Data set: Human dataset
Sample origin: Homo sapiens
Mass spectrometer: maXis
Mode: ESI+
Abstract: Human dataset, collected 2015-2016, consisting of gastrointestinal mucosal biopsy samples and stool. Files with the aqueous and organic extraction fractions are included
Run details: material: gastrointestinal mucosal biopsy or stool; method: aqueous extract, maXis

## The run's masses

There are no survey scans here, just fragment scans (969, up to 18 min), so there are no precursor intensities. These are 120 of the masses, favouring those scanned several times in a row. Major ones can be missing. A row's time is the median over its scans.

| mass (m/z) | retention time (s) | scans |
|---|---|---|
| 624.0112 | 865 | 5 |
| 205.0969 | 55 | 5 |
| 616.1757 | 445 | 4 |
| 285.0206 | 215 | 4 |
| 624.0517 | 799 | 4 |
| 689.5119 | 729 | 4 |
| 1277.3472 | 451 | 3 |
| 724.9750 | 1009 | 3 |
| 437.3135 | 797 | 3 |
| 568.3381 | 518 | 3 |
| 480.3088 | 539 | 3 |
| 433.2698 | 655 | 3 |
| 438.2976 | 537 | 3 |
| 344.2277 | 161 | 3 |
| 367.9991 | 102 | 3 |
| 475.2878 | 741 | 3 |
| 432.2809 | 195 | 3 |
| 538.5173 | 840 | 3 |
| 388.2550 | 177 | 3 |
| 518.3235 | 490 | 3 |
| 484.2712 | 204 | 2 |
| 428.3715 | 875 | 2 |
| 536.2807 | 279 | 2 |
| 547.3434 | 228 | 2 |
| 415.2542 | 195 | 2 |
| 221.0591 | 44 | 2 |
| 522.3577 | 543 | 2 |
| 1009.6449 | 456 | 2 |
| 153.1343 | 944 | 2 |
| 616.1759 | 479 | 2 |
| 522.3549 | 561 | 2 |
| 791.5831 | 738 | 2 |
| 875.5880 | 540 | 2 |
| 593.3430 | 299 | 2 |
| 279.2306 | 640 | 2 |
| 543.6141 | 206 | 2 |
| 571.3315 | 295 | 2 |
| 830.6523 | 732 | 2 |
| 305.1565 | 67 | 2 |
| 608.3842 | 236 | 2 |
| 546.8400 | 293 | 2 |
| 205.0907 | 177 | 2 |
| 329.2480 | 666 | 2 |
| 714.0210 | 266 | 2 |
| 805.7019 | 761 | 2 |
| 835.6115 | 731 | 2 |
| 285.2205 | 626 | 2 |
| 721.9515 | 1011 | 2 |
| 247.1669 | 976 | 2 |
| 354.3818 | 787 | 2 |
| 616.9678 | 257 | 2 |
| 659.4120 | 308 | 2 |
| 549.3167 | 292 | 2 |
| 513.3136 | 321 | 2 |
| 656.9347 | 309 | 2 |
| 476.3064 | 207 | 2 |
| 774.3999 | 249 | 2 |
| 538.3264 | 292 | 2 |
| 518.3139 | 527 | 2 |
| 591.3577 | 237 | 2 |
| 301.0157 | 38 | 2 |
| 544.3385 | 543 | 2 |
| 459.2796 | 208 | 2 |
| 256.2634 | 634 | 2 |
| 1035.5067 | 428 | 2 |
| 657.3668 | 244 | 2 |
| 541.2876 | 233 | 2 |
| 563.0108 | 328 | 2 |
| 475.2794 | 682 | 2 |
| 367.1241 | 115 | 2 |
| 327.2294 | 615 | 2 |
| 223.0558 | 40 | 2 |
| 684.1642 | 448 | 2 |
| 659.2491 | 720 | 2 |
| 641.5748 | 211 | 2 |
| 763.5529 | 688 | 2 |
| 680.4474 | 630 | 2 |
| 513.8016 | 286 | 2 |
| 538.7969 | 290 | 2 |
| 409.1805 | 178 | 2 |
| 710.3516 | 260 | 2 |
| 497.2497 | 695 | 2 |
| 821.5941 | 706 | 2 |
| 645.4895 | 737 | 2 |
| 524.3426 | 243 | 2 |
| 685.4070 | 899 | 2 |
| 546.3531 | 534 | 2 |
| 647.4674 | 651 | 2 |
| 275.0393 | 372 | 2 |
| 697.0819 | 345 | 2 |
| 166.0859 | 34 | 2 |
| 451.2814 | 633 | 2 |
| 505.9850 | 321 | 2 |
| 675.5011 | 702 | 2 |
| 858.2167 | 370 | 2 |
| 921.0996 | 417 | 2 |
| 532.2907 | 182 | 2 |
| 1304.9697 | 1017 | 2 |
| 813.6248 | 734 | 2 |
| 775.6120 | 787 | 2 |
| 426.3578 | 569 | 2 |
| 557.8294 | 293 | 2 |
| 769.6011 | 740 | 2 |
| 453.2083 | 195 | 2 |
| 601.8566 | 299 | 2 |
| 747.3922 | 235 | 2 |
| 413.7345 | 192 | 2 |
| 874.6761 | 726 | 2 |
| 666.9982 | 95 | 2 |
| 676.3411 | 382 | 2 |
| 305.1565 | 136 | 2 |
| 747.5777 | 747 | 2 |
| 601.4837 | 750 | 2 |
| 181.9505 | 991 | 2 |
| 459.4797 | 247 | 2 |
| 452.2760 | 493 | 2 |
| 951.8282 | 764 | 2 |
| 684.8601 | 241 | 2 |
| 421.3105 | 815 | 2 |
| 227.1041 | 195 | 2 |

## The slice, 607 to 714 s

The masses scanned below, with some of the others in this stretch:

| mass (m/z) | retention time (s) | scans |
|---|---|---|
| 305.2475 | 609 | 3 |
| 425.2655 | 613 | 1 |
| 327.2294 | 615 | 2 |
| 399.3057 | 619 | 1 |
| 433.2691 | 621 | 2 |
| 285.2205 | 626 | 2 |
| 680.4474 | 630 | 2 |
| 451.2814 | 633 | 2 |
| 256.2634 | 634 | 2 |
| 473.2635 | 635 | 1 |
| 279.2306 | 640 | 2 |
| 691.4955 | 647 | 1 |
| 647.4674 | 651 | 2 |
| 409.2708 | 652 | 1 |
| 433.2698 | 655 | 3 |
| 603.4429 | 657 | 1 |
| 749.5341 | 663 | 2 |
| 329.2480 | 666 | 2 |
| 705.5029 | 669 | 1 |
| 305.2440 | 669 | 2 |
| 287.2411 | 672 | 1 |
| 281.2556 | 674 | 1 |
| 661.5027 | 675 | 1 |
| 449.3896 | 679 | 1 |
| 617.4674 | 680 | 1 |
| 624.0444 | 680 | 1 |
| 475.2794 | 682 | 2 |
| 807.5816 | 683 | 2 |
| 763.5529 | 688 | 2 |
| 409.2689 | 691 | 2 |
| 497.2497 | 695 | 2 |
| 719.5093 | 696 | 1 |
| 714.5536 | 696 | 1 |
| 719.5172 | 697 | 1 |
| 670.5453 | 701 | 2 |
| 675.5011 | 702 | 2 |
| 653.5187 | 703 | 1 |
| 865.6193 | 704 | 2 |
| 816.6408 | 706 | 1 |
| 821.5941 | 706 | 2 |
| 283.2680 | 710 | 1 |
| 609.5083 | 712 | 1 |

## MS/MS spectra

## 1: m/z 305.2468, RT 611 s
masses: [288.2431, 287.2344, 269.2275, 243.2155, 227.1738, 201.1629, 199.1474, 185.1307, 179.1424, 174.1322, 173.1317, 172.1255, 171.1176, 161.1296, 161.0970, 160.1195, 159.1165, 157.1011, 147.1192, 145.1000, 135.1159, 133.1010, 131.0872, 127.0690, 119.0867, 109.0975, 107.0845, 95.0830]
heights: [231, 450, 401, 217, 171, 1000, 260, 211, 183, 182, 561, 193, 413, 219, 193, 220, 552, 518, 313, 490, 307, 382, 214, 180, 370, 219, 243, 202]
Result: Ion formula C20H33O2+; adduct and structure open. Confidence 1.00.
Peak formulas, by exact mass:
- 107.0845 C8H11+
- 133.1010 C10H13+
- 135.1159 C10H15+
- 145.1000 C11H13+
- 157.1011 C12H13+
- 159.1165 C12H15+
- 161.0970 C11H13O+
- 173.1317 C13H17+
- 179.1424 C12H19O+
- 201.1629 C15H21+
- 269.2275 C20H29+ loss of 2 H2O
- 287.2344 C20H31O+ loss of H2O

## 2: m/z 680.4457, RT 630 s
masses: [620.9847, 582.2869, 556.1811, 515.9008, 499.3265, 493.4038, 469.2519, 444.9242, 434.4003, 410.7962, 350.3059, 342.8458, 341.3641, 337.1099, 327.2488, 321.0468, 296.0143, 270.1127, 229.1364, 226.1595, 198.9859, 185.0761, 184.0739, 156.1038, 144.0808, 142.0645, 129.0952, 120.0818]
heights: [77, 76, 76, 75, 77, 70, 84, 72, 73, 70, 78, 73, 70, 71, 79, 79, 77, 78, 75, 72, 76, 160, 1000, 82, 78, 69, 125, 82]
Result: Tentatively the lipid PS 28:0 (C34H66NO10P, [M+H]+). Confidence 0.61.
Peak formulas, by exact mass:
- 120.0818 C8H10N+
- 142.0645 C10H8N+
- 144.0808 C10H10N+
- 226.1595 C16H20N+
- 270.1127 C16H16NO3+
- 296.0143 C8H11NO9P+
- 350.3059 C22H40NO2+
- 434.4003 C28H52NO2+
- 469.2519 C21H42O9P+

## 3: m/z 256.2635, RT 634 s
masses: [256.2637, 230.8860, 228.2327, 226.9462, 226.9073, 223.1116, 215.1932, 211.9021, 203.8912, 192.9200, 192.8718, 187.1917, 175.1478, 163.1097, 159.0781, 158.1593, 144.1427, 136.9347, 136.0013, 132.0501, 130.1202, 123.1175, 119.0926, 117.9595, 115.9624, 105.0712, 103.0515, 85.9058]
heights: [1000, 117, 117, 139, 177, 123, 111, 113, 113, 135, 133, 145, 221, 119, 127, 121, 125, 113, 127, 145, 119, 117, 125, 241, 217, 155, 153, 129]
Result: Ion formula probably C16H34NO+. A better scan would help confirm this. Some main peaks are unassigned, so the spectrum may be mixed.

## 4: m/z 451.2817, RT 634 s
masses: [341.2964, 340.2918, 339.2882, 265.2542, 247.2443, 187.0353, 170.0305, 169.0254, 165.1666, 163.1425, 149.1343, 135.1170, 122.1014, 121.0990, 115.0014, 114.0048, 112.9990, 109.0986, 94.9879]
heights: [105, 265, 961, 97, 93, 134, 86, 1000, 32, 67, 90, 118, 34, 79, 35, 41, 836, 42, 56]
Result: Tentatively CCCCCCCCC=CCCCCCCCC(=O)OCC(O)COP(=O)(O)OC or a related isomer (C22H43O7P, [M+H]+). Confidence 0.50. Class: Glycerophospholipids.
Peak formulas, by exact mass:
- 94.9879 CH4O3P+
- 112.9990 CH6O4P+
- 135.1170 C10H15+
- 169.0254 C4H10O5P+
- 187.0353 C4H12O6P+
- 339.2882 C21H39O3+

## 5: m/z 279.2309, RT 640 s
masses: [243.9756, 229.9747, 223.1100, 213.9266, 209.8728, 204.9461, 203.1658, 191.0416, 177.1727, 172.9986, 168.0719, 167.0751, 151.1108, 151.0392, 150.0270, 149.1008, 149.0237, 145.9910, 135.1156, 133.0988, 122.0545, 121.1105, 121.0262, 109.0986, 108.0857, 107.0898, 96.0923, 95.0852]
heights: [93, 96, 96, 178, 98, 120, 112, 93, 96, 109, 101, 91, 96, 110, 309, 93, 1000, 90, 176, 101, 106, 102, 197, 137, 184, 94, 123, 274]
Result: Ion formula probably C18H31O2+. Some main peaks are unassigned, so the spectrum may be mixed.

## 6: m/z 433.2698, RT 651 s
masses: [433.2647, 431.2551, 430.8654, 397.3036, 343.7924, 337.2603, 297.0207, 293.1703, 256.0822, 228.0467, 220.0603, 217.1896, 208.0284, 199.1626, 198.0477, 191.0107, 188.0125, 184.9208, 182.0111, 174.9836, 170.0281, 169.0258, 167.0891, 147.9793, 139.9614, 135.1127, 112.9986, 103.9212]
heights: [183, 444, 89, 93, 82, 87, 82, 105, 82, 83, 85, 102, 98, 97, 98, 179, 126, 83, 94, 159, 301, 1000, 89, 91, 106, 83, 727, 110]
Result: Ion formula probably C22H42O6P+. Confidence 0.58.
Peak formulas, by exact mass:
- 112.9986 CH6O4P+
- 169.0258 C4H10O5P+

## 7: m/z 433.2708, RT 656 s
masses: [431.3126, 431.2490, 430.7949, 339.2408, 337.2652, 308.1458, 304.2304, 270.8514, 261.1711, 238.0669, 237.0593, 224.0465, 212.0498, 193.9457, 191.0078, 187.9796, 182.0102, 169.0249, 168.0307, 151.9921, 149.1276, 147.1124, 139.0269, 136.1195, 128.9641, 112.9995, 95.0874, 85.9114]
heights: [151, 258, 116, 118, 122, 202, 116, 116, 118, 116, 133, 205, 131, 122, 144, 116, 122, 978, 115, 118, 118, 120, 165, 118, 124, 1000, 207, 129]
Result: Ion formula probably C22H42O6P+. A better scan would help confirm this. Some main peaks are unassigned, so the spectrum may be mixed.

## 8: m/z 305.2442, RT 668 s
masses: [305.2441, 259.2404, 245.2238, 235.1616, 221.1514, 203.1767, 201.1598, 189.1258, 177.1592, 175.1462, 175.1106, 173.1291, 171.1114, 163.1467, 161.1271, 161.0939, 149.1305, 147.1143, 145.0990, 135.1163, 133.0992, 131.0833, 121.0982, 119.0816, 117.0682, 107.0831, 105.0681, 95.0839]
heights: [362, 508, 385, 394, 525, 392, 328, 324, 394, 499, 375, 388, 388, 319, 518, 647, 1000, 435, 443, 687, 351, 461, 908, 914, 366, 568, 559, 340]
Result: Ion formula probably C20H33O2+. A better scan would help confirm this. Some main peaks are unassigned, so the spectrum may be mixed.

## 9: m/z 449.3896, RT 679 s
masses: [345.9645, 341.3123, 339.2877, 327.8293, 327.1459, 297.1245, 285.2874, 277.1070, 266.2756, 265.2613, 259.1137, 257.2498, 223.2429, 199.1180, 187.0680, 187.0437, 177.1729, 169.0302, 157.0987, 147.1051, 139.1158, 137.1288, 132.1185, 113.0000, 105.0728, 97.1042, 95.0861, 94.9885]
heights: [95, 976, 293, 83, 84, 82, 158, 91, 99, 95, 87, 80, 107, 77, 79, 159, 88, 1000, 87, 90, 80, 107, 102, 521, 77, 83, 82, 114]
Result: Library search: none. No formula scored well. Small ions: 95.0861 C7H11+.

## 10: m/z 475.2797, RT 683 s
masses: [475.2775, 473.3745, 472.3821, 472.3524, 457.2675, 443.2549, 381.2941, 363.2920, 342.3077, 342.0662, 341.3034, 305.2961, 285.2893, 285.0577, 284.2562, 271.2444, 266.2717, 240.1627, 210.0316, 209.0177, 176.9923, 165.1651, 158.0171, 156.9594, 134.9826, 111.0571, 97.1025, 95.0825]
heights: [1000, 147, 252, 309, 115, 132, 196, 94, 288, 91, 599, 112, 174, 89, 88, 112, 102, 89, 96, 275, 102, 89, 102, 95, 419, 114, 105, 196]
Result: Likely formula C22H45O7P ([M+Na]+, ion C22H45NaO7P+).

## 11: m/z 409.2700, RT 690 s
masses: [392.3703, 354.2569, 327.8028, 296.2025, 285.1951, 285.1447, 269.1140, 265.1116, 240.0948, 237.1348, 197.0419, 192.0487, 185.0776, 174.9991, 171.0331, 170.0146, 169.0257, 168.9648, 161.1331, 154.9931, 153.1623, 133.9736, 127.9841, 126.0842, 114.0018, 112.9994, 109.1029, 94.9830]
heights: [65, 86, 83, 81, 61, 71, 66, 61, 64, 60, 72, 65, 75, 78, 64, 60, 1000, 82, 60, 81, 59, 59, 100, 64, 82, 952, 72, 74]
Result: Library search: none. No formula scored well. Small ions: 161.1331 C12H17+, 153.1623 C11H21+.

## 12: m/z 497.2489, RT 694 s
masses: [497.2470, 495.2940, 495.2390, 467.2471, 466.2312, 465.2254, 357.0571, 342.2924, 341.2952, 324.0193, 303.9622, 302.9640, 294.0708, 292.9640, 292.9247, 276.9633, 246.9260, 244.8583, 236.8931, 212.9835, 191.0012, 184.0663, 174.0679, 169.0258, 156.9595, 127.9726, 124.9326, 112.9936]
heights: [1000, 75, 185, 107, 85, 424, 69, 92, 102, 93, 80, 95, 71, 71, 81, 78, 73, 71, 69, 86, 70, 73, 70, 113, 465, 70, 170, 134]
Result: Ion formula probably C27H38NaO7+.

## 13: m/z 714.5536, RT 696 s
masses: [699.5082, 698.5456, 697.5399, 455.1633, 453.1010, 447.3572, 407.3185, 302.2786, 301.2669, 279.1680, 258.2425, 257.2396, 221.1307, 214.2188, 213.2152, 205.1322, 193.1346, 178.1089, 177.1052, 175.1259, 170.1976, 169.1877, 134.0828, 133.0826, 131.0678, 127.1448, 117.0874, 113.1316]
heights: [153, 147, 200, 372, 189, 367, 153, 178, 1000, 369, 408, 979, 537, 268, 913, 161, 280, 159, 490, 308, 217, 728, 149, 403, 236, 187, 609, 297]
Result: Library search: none. No formula scored well. Small ions: 113.1316 C8H17+.

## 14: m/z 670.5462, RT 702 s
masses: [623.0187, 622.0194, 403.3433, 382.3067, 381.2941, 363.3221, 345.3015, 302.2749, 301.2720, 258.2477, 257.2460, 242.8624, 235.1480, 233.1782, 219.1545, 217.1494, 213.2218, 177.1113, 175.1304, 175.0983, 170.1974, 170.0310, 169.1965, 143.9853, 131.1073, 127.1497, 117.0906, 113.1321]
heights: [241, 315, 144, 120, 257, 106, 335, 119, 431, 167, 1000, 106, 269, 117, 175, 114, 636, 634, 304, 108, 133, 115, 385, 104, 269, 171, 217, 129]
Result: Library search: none. No formula scored well. Small ions: 131.1073 C7H15O2+, 113.1321 C8H17+.

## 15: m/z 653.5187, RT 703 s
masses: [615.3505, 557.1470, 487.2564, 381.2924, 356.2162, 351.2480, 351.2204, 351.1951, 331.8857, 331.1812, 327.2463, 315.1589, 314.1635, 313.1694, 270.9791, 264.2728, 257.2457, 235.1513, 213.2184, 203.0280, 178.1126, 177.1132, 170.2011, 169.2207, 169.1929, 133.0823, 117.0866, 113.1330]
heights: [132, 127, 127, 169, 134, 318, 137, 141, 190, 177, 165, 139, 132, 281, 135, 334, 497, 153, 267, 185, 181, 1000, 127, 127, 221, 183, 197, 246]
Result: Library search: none. No formula scored well. Small ions: 113.1330 C8H17+.

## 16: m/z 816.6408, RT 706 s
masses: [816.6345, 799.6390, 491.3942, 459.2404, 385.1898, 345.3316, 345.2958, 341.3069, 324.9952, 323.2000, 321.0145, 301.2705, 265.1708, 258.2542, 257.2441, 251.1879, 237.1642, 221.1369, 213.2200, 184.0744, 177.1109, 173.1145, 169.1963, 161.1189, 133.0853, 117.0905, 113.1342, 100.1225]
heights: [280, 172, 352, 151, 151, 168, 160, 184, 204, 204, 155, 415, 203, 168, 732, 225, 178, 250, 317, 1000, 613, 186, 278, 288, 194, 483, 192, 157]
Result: PC 38:1, C46H90NO8P, [M+H]+; phosphatidylcholine by its class-specific fragments. Sum composition; the individual chains are not resolved.
Peak formulas, by exact mass:
- 117.0905 C6H13O2+
- 213.2200 C14H29O+
- 237.1642 C18H21+
- 301.2705 C18H37O3+
- 385.1898 C23H30O3P+

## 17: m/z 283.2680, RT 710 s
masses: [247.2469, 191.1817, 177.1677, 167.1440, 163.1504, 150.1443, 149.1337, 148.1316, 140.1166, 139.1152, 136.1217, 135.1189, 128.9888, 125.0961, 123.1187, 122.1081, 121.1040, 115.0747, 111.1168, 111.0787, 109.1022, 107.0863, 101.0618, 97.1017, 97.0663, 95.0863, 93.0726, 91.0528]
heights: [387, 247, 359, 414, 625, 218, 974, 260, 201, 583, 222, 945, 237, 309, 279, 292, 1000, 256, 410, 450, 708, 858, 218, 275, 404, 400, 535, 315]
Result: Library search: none. No formula scored well. Losses from the precursor: 2 H2O to 247.2469.

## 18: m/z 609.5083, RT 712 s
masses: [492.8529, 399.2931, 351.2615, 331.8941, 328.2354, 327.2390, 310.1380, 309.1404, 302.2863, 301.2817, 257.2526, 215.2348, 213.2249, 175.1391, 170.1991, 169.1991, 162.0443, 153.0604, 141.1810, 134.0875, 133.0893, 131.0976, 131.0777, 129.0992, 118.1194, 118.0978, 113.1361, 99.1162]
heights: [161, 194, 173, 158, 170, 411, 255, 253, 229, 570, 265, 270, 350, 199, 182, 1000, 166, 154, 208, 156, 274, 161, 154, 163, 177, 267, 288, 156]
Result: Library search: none. No formula scored well. Small ions: 118.0978 C4H12N3O+, 99.1162 C7H15+.

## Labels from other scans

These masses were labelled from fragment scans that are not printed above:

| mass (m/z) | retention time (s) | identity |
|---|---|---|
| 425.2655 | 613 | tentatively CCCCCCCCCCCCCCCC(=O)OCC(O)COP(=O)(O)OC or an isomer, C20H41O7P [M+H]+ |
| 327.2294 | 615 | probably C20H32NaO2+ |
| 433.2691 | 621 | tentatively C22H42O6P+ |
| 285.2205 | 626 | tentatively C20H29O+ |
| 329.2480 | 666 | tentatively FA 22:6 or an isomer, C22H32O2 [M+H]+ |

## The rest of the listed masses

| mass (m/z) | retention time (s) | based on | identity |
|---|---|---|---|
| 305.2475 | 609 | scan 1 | C20H33O2+ |
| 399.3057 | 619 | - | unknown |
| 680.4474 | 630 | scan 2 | tentatively PS 28:0, C34H66NO10P [M+H]+ |
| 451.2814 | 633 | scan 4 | tentatively CCCCCCCCC=CCCCCCCCC(=O)OCC(O)COP(=O)(O)OC or an isomer, C22H43O7P [M+H]+ |
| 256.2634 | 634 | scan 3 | tentatively C16H34NO+ (the spectrum may be mixed) |
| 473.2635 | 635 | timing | probably [M+Na]+ of the molecule that gives 451.2814 (tentatively CCCCCCCCC=CCCCCCCCC(=O)OCC(O)COP(=O)(O)OC or an isomer) |
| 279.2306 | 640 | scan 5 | tentatively C18H31O2+ (the spectrum may be mixed) |
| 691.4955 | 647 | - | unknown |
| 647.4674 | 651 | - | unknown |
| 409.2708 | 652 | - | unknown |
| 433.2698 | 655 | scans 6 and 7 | tentatively C22H42O6P+ |
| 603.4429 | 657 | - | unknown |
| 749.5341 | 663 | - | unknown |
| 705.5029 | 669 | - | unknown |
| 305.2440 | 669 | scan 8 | tentatively C20H33O2+ (the spectrum may be mixed) |
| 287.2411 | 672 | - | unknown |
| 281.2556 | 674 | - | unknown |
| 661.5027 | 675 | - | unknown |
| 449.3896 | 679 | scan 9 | unknown |
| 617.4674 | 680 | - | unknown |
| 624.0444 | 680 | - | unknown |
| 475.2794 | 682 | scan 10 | probably C22H45O7P [M+Na]+ |
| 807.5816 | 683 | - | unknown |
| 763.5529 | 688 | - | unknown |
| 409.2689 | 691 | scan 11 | unknown |
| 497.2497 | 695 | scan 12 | tentatively C27H38NaO7+ |
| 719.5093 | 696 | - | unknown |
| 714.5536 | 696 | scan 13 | unknown |
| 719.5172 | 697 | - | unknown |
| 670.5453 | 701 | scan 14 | unknown |
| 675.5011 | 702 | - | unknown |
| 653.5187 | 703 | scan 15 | unknown |
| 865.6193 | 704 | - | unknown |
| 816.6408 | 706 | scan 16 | PC 38:1, C46H90NO8P [M+H]+ |
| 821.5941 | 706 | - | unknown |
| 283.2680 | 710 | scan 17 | unknown |
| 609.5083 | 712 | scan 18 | unknown |

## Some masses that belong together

- At 633 s, 2 masses probably come from one molecule, tentatively CCCCCCCCC=CCCCCCCCC(=O)OCC(O)COP(=O)(O)OC or an isomer (C22H43O7P): 451.2814 [M+H]+ and 473.2635 [M+Na]+.